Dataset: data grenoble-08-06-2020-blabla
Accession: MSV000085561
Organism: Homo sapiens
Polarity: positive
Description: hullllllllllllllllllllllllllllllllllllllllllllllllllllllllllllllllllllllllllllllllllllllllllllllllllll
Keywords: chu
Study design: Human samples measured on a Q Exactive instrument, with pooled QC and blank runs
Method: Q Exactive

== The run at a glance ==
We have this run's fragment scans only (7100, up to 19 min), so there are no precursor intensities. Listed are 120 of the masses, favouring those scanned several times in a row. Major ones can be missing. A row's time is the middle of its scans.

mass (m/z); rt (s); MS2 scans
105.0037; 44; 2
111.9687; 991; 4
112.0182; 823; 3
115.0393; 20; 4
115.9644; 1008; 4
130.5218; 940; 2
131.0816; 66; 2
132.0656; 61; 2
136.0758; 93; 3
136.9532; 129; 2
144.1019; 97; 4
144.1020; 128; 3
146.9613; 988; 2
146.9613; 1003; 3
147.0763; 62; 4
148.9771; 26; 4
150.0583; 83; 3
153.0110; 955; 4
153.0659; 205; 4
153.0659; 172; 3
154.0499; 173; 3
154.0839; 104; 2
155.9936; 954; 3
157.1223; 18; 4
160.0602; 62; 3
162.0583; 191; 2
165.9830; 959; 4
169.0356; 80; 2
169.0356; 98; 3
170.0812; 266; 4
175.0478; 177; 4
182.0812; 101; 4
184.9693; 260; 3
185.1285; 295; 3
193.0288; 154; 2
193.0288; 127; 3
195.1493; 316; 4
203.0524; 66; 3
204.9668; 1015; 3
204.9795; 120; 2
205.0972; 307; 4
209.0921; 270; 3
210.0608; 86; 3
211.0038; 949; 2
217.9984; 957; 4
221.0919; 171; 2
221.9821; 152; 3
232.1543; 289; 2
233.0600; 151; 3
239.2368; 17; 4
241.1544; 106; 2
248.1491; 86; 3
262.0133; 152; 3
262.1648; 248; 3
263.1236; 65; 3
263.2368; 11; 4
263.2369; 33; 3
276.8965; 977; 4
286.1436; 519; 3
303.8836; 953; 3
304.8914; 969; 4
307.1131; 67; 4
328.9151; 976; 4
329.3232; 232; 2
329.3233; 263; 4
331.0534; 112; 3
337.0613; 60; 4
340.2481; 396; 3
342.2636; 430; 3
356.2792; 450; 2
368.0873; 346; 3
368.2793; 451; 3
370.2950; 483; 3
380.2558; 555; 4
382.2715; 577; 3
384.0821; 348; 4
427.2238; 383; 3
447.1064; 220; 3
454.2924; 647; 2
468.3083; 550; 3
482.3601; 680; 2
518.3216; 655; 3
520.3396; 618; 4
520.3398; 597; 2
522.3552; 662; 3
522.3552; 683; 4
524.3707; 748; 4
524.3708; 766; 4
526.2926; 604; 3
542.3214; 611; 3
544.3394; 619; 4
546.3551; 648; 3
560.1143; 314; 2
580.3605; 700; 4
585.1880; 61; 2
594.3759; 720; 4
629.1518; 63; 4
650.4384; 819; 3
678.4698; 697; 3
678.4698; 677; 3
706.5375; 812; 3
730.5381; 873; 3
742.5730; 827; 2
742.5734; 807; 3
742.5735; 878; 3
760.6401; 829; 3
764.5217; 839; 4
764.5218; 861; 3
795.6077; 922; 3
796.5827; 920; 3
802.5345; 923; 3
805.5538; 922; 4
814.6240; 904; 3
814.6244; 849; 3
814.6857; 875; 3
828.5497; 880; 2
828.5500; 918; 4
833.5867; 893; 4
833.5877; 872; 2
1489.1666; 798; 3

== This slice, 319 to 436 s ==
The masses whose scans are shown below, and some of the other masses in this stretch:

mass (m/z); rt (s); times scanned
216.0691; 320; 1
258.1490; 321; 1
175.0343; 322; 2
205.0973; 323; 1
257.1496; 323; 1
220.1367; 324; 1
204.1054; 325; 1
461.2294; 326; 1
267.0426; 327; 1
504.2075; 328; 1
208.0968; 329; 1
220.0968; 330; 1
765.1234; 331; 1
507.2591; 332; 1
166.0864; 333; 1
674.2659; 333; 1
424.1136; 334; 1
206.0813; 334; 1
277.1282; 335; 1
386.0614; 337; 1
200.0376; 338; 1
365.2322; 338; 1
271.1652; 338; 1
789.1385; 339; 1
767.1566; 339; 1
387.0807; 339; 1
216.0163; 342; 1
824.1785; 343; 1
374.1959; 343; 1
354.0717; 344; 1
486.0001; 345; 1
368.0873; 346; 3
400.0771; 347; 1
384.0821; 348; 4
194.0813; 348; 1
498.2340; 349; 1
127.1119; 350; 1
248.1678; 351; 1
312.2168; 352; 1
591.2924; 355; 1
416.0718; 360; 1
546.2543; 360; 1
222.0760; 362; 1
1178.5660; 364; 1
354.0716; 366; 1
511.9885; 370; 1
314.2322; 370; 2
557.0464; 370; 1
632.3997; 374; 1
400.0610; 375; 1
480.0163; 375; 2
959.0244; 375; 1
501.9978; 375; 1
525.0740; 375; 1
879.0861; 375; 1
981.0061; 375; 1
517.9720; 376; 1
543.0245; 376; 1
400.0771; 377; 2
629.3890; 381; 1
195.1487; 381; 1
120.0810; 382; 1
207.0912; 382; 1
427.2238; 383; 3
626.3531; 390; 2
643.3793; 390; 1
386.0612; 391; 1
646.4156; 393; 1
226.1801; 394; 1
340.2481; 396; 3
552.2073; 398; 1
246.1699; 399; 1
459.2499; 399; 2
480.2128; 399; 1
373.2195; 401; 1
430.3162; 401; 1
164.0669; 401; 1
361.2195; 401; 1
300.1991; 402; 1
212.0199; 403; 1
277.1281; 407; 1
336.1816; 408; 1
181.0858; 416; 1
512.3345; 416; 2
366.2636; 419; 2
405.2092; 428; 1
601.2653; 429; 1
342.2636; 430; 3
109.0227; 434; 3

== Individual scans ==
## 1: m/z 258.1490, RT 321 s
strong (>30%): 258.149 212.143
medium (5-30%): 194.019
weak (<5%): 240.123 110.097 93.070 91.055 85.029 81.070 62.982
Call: The ion is C16H20NO2+.
Fragment ions:
  m/z 258.149 precursor
  m/z 212.143 C15H18N+ (loss of CH2O2)
  m/z 110.097 C7H12N+
  m/z 93.070 C7H9+
  m/z 91.055 C7H7+
  m/z 85.029 C4H5O2+
  m/z 81.070 C6H9+

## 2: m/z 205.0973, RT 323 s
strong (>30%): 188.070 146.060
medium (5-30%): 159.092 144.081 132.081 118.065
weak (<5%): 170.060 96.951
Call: [M+H]+ of Tryptophan (C11H12N2O2); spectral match. c1cccc2c(CC(N)C(=O)O)c[nH]c12 Ambiguous: O=C(O)CNCc1c[nH]c2ccccc12 fits too. (Organoheterocyclic compounds > Indoles and derivatives).
Fragment ions:
  m/z 188.070 C11H10NO2+ (loss of NH3)
  m/z 159.092 C10H11N2+ (loss of CH2O2)
  m/z 146.060 C9H8NO+ (loss of C2H5NO)
  m/z 144.081 C10H10N+ (loss of CH3NO2)
  m/z 132.081 C9H10N+ (loss of C2H3NO2)
  m/z 118.065 C8H8N+ (loss of C3H5NO2)

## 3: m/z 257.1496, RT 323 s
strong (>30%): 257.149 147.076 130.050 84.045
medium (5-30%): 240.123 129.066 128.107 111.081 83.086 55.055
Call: C12H21N2O4+; most likely C12H20N2O4 as [M+H]+. No structure assigned. Class: Carboxylic acids and derivatives.
Ranked candidates for C12H20N2O4 [M+H]+:
  N(2)-[(2E)-3-methylhex-2-enoyl]-glutamine, CCCC(C)=CC(=O)NC(CCC(N)=O)C(=O)O, p=0.17
  5-amino-2-(hept-2-enoylamino)-5-oxopentanoic acid, CCCCC=CC(=O)NC(CCC(N)=O)C(=O)O (in silico), p=0.06
  not listed, p=0.77
Fragment ions:
  m/z 257.149 precursor
  m/z 240.123 C12H18NO4+ (loss of NH3)
  m/z 147.076 C5H11N2O3+
  m/z 130.050 C5H8NO3+
  m/z 129.066 C5H9N2O2+
  m/z 128.107 C7H14NO+
  m/z 111.081 C7H11O+
  m/z 84.045 C4H6NO+
  m/z 83.086 C6H11+
  m/z 55.055 C4H7+

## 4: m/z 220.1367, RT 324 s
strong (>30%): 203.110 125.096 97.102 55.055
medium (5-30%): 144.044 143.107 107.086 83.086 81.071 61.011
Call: The ion is C10H22NO2S+. Class: Lactones.
Fragment ions:
  m/z 203.110 C10H19O2S+ (loss of NH3)
  m/z 143.107 C8H15O2+ (loss of C2H7NS)
  m/z 125.096 C8H13O+
  m/z 107.086 C8H11+
  m/z 97.102 C7H13+
  m/z 83.086 C6H11+
  m/z 81.071 C6H9+
  m/z 61.011 C2H5S+
  m/z 55.055 C4H7+

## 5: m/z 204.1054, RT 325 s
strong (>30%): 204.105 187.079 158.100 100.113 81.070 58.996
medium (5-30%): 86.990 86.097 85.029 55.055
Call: C9H18NO2S+; most likely C9H17NO2S as [M+H]+. No structure assigned. Class: Carboxylic acids and derivatives.
Ranked candidates for C9H17NO2S [M+H]+:
  2-pentyl-1,3-thiazolidine-4-carboxylic acid, CCCCCC1NC(C(=O)O)CS1, p=0.27
  2-pentan-2-yl-1,3-thiazolidine-4-carboxylic acid, CCCC(C)C1NC(C(=O)O)CS1, p=0.12
  CC(C)CCC1NC(C(=O)O)CS1 (in silico), p=0.04
  CCC(C)CC1NC(C(=O)O)CS1 (in silico), p=0.03
  not listed, p=0.54
Fragment ions:
  m/z 204.105 precursor
  m/z 187.079 C9H15O2S+ (loss of NH3)
  m/z 158.100 C8H16NS+ (loss of CH2O2)
  m/z 100.113 C6H14N+
  m/z 86.990 C3H3OS+
  m/z 86.097 C5H12N+
  m/z 85.029 C4H5O2+
  m/z 81.070 C6H9+
  m/z 58.996 C2H3S+
  m/z 55.055 C4H7+

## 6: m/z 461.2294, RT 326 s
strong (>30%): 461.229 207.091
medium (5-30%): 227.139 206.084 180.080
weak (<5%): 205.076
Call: The ion is C25H29N6O3+. Class: Benzene and substituted derivatives.
Fragment ions:
  m/z 461.229 precursor
  m/z 227.139 C9H17N5O2+•
  m/z 207.091 C14H11N2+
  m/z 180.080 C13H10N+

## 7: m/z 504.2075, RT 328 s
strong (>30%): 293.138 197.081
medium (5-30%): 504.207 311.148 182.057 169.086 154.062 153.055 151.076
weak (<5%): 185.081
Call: C22H34NO12+; most likely C22H30O12 as [M+NH4]+. No structure assigned.
Fragment ions:
  m/z 504.207 precursor
  m/z 197.081 C10H13O4+
  m/z 185.081 C9H13O4+
  m/z 169.086 C9H13O3+
  m/z 153.055 C8H9O3+
  m/z 151.076 C9H11O2+

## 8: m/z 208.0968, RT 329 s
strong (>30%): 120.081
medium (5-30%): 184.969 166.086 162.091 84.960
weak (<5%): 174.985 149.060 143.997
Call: Neutral formula C11H13NO3 ([M+H]+); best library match N-acetylphenylalanine, SMILES c1cccc(CC(NC(C)=O)C(=O)O)c1. Class: Organic acids and derivatives / Carboxylic acids and derivatives.
Fragment ions:
  m/z 166.086 C9H12NO2+ (loss of C2H2O)
  m/z 162.091 C10H12NO+ (loss of CH2O2)
  m/z 149.060 C9H9O2+ from *C(Cc1ccccc1)C(=O)O
  m/z 120.081 C8H10N+ phenylalanine immonium

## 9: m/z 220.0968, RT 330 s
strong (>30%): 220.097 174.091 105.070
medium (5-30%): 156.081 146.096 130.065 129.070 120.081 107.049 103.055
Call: The ion is C12H14NO3+. Class: Carboxylic acids and derivatives.
Fragment ions:
  m/z 220.097 precursor
  m/z 174.091 C11H12NO+ (loss of CH2O2)
  m/z 156.081 C11H10N+ (loss of CH2O2 + H2O)
  m/z 146.096 C10H12N+ (loss of C2H2O3)
  m/z 130.065 C9H8N+ (loss of C3H6O3)
  m/z 129.070 C10H9+ (loss of C2H5NO3)
  m/z 120.081 C8H10N+
  m/z 107.049 C7H7O+
  m/z 105.070 C8H9+
  m/z 103.055 C8H7+

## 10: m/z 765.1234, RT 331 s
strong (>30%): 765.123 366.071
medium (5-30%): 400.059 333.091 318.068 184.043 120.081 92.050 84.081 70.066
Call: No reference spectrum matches. Formula: undetermined. Fragments with one fitting formula: 120.081 C8H10N+, 92.050 C6H6N+, 84.081 C5H10N+, 70.066 C4H8N+. Commonly read as 120.081 (phenylalanine immonium), though other structures fit.

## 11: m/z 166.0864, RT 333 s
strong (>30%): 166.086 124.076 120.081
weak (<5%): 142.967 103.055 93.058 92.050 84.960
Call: The ion is C9H12NO2+. Class: Carboxylic acids and derivatives. Possibly formed in the source.
Fragment ions:
  m/z 166.086 precursor
  m/z 124.076 C7H10NO+ (loss of C2H2O)
  m/z 120.081 C8H10N+ (loss of CH2O2)
  m/z 103.055 C8H7+ (loss of CH5NO2)

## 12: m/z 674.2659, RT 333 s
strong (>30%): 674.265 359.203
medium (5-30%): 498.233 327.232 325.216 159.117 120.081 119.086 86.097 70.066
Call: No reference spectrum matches. Formula: undetermined. Fragments with one fitting formula: 120.081 C8H10N+, 119.086 C9H11+, 86.097 C5H12N+, 70.066 C4H8N+. Commonly read as 120.081 (phenylalanine immonium), 86.097 (leucine or isoleucine immonium), 70.066 (proline immonium), though other structures fit.

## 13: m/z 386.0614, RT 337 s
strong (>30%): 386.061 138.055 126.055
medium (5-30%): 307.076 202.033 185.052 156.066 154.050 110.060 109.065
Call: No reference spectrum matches. Tentative formulas, best first: C15H14F2N3O5S+ 0.30. Fragments with one fitting formula: 156.066 C7H10NO3+, 138.055 C7H8NO2+, 126.055 C6H8NO2+, 110.060 C6H8NO+, 109.065 C7H9O+.

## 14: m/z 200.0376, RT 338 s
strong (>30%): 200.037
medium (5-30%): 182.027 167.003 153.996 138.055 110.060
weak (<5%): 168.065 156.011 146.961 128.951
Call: The ion is C8H10NO3S+.
Fragment ions:
  m/z 200.037 precursor
  m/z 182.027 C8H8NO2S+ (loss of H2O)
  m/z 168.065 C8H10NO3+ (loss of S)
  m/z 167.003 C7H5NO2S+•
  m/z 156.011 C6H6NO2S+ (loss of C2H4O)
  m/z 153.996 C6H4NO2S+ (loss of C2H6O)
  m/z 138.055 C7H8NO2+ (loss of CH2OS)
  m/z 110.060 C6H8NO+ (loss of C2H2O2S)

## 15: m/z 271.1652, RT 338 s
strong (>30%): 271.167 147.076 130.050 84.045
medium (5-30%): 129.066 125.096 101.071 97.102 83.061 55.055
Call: Lipid FA 8:1 amide of glutamine (C13H22N2O4, [M+H]+), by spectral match. The chain is known only by its carbons and double bonds. (N-acyl amide).
Fragment ions:
  m/z 271.167 precursor
  m/z 147.076 C5H11N2O3+
  m/z 130.050 C5H8NO3+
  m/z 129.066 C5H9N2O2+
  m/z 125.096 C8H13O+
  m/z 101.071 C4H9N2O+
  m/z 97.102 C7H13+
  m/z 84.045 C4H6NO+
  m/z 83.061 C4H7N2+
  m/z 55.055 C4H7+

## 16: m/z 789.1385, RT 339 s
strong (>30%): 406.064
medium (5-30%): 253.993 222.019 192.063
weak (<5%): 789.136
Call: The ion is C32H30F4N6NaO8S2+. Class: Benzimidazoles.

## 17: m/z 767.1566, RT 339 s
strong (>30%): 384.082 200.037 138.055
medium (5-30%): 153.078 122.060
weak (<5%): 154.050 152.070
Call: The ion is C32H31F4N6O8S2+. This ion alone may not settle the call.
Fragment ions:
  m/z 138.055 C7H8NO2+
  m/z 122.060 C7H8NO+

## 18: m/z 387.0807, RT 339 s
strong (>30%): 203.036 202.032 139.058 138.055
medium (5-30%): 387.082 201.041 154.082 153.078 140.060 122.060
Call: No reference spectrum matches. Formula: undetermined. Fragments with one fitting formula: 122.060 C7H8NO+.

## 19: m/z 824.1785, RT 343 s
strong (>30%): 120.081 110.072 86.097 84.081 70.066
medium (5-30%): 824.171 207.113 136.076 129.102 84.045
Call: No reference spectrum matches. Formula: undetermined. Fragments with one fitting formula: 136.076 C8H10NO+, 129.102 C6H13N2O+, 120.081 C8H10N+, 110.072 C5H8N3+, 86.097 C5H12N+, 84.081 C5H10N+, 84.045 C4H6NO+, 70.066 C4H8N+. Commonly read as 136.076 (tyrosine immonium), 120.081 (phenylalanine immonium), 110.072 (histidine immonium), though other structures fit.

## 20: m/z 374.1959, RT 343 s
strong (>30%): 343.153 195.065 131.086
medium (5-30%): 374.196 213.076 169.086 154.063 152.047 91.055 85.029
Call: The ion is C21H28NO5+. Class: Benzene and substituted derivatives.
Fragment ions:
  m/z 374.196 precursor
  m/z 213.076 C10H13O5+
  m/z 195.065 C10H11O4+
  m/z 169.086 C9H13O3+
  m/z 154.063 C8H10O3+•
  m/z 131.086 C10H11+
  m/z 91.055 C7H7+
  m/z 85.029 C4H5O2+

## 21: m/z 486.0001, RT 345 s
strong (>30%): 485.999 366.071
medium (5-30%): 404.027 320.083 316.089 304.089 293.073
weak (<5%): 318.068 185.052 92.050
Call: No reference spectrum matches. Formula: undetermined. Fragments with one fitting formula: 92.050 C6H6N+.

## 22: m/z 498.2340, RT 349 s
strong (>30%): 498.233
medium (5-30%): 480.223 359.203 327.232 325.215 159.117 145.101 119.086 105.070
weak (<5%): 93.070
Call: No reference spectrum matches. Formula: undetermined. Fragments with one fitting formula: 119.086 C9H11+, 105.070 C8H9+, 93.070 C7H9+.

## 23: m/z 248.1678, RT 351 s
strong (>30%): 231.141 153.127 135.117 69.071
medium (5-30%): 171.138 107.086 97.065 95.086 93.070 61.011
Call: The ion is C12H26NO2S+.
Fragment ions:
  m/z 231.141 C12H23O2S+ (loss of NH3)
  m/z 171.138 C10H19O2+ (loss of C2H7NS)
  m/z 153.127 C10H17O+
  m/z 135.117 C10H15+
  m/z 107.086 C8H11+
  m/z 97.065 C6H9O+
  m/z 95.086 C7H11+
  m/z 93.070 C7H9+
  m/z 69.071 C5H9+
  m/z 61.011 C2H5S+

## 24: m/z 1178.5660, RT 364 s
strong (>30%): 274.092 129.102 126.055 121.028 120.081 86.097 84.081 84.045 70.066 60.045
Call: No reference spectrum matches. Formula: undetermined. Fragments with one fitting formula: 129.102 C6H13N2O+, 126.055 C6H8NO2+, 120.081 C8H10N+, 86.097 C5H12N+, 84.081 C5H10N+, 84.045 C4H6NO+, 70.066 C4H8N+. Commonly read as 120.081 (phenylalanine immonium), 86.097 (leucine or isoleucine immonium), 84.081 (lysine or pipecolate immonium), though other structures fit.

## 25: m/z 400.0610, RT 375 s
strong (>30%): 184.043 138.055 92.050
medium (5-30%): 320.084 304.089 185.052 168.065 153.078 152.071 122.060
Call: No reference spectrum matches. Formula: undetermined. Fragments with one fitting formula: 152.071 C8H10NO2+, 138.055 C7H8NO2+, 122.060 C7H8NO+, 92.050 C6H6N+.

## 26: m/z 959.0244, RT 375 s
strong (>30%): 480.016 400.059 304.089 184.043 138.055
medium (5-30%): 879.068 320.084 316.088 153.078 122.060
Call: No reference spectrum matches. Formula: undetermined. Fragments with one fitting formula: 138.055 C7H8NO2+, 122.060 C7H8NO+.

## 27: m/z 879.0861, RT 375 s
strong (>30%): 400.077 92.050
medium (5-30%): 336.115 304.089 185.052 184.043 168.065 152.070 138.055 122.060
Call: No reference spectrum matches. Formula: undetermined. Fragments with one fitting formula: 122.060 C7H8NO+, 92.050 C6H6N+.

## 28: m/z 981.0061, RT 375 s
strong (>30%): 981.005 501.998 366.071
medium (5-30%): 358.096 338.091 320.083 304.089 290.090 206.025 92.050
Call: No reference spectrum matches. Formula: undetermined. Fragments with one fitting formula: 92.050 C6H6N+.

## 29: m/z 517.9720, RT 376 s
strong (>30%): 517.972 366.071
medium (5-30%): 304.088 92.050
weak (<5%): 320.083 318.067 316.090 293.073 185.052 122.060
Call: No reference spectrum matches. Formula: undetermined. Fragments with one fitting formula: 122.060 C7H8NO+, 92.050 C6H6N+.

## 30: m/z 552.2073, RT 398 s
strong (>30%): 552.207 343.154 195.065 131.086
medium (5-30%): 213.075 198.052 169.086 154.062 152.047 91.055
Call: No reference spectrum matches. Formula: undetermined. Fragments with one fitting formula: 131.086 C10H11+, 91.055 C7H7+. Commonly read as 91.055 (benzyl or tropylium), though other structures fit.

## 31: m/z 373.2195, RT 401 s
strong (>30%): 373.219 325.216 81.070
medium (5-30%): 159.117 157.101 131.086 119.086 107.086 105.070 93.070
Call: Best ion formula, uncertain: C23H33O2S+.
Fragment ions:
  m/z 373.219 precursor
  m/z 159.117 C12H15+
  m/z 157.101 C12H13+
  m/z 131.086 C10H11+
  m/z 119.086 C9H11+
  m/z 107.086 C8H11+
  m/z 105.070 C8H9+
  m/z 93.070 C7H9+
  m/z 81.070 C6H9+

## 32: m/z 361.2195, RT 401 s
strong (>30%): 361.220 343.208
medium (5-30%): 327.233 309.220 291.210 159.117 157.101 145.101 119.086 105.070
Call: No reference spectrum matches. Formula: undetermined. Neutral losses: H2S to 327.233. Fragments with one fitting formula: 157.101 C12H13+, 145.101 C11H13+, 119.086 C9H11+, 105.070 C8H9+.

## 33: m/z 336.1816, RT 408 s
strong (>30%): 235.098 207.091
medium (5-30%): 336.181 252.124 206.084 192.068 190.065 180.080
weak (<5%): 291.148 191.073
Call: Likely N-[[4-[2-(2H-tetrazol-5-yl)phenyl]phenyl]methyl]pentanamide, CCCCC(=O)NCc1ccc(-c2ccccc2-c2nn[nH]n2)cc1 (C19H21N5O, [M+H]+). Class: Benzene and substituted derivatives.
Ranked candidates for C19H21N5O [M+H]+:
  N-[[4-[2-(2H-tetrazol-5-yl)phenyl]phenyl]methyl]pentanamide, CCCCC(=O)NCc1ccc(-c2ccccc2-c2nn[nH]n2)cc1, p=0.74
  not listed, p=0.26
Fragment ions:
  m/z 336.181 precursor
  m/z 235.098 C14H11N4+ from *Cc1ccc(-c2ccccc2-c2nn[nH]n2)cc1
  m/z 207.091 C14H11N2+
  m/z 206.084 C14H10N2+•
  m/z 190.065 C14H8N+
  m/z 180.080 C13H10N+

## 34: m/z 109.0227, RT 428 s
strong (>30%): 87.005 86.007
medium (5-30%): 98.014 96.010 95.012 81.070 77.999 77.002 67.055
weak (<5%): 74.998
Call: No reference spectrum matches. Formula: undetermined.

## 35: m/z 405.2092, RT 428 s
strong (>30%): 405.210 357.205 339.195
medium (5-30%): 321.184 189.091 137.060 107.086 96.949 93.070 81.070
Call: C23H33O4S+; most likely C23H32O4S as [M+H]+. No structure assigned.

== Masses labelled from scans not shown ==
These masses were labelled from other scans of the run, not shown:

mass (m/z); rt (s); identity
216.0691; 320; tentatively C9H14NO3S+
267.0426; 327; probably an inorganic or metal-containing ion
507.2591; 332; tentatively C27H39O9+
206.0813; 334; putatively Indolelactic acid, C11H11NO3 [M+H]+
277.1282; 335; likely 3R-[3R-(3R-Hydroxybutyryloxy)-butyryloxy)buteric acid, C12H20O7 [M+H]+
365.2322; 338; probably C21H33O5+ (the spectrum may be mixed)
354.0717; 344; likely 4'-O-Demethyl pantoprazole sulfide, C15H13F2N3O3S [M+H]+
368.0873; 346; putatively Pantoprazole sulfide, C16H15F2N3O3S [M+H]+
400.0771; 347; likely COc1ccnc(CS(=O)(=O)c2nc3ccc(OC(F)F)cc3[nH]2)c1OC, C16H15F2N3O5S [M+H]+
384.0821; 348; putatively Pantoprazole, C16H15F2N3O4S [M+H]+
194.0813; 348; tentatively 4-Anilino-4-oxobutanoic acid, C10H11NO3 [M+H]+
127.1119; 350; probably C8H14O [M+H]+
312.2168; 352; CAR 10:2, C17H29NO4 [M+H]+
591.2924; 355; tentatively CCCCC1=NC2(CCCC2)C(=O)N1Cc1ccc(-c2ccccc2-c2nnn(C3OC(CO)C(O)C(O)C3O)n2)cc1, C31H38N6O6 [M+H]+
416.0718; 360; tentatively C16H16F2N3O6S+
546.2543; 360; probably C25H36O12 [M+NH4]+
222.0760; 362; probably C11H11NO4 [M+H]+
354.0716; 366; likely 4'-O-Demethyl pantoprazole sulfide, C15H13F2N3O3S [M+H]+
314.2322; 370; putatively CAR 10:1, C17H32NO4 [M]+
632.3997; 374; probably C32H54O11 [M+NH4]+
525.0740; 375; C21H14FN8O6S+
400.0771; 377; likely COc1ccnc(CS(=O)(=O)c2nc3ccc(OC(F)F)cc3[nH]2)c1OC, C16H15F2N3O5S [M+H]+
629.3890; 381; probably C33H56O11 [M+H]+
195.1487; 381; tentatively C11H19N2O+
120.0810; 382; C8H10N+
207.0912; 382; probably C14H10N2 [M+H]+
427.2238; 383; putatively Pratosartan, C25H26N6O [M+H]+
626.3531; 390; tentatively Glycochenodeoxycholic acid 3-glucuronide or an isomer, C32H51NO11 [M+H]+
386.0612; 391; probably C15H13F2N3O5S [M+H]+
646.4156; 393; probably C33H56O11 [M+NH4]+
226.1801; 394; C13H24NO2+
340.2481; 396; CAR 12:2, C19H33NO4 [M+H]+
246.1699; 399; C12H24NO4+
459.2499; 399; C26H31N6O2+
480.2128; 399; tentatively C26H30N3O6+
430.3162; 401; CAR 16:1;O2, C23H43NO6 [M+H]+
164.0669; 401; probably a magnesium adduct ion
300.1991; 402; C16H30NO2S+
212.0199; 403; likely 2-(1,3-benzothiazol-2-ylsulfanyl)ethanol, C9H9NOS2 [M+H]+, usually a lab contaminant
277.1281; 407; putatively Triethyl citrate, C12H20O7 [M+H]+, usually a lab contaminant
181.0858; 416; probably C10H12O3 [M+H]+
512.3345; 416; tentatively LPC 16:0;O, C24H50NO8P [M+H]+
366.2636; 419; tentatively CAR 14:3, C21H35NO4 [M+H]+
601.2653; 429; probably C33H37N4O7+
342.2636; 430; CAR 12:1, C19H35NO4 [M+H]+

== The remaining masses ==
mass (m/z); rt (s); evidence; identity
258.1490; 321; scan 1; C16H20NO2+
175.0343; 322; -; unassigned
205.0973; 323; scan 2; putatively Tryptophan or an isomer, C11H12N2O2 [M+H]+
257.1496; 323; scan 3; probably C12H20N2O4 [M+H]+
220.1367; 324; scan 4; C10H22NO2S+
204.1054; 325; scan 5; probably C9H17NO2S [M+H]+
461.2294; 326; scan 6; C25H29N6O3+
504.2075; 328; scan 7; probably C22H30O12 [M+NH4]+
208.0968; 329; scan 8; putatively N-acetylphenylalanine, C11H13NO3 [M+H]+
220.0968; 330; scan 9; C12H14NO3+
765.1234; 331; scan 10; unassigned
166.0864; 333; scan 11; C9H12NO2+
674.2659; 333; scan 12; unassigned
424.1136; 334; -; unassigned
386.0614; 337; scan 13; unassigned
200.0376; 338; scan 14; C8H10NO3S+
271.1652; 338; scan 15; putatively FA 8:1 amide of glutamine, C13H22N2O4 [M+H]+
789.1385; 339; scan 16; C32H30F4N6NaO8S2+
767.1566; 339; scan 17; probably C32H31F4N6O8S2+
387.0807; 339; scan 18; unassigned
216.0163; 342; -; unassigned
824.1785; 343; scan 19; unassigned
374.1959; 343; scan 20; C21H28NO5+
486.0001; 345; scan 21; unassigned
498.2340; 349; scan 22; unassigned
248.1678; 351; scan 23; C12H26NO2S+
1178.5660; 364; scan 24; unassigned
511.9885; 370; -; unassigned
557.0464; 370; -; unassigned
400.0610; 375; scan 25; unassigned
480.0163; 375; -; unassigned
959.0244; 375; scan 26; unassigned
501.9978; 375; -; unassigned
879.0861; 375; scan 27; unassigned
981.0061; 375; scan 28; unassigned
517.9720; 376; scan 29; unassigned
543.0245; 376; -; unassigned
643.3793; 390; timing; probably [M+NH4]+ of the molecule that gives 626.3531 (tentatively Glycochenodeoxycholic acid 3-glucuronide or an isomer)
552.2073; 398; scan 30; unassigned
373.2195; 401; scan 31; tentatively C23H33O2S+
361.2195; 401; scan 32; unassigned
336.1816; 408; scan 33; likely N-[[4-[2-(2H-tetrazol-5-yl)phenyl]phenyl]methyl]pentanamide, C19H21N5O [M+H]+
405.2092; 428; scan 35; probably C23H32O4S [M+H]+
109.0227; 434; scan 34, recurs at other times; unassigned (perhaps background, or a peak's tail)

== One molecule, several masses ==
- At 390 s, 2 masses probably come from one molecule, tentatively Glycochenodeoxycholic acid 3-glucuronide or an isomer (C32H51NO11): 626.3531 [M+H]+ and 643.3793 [M+NH4]+.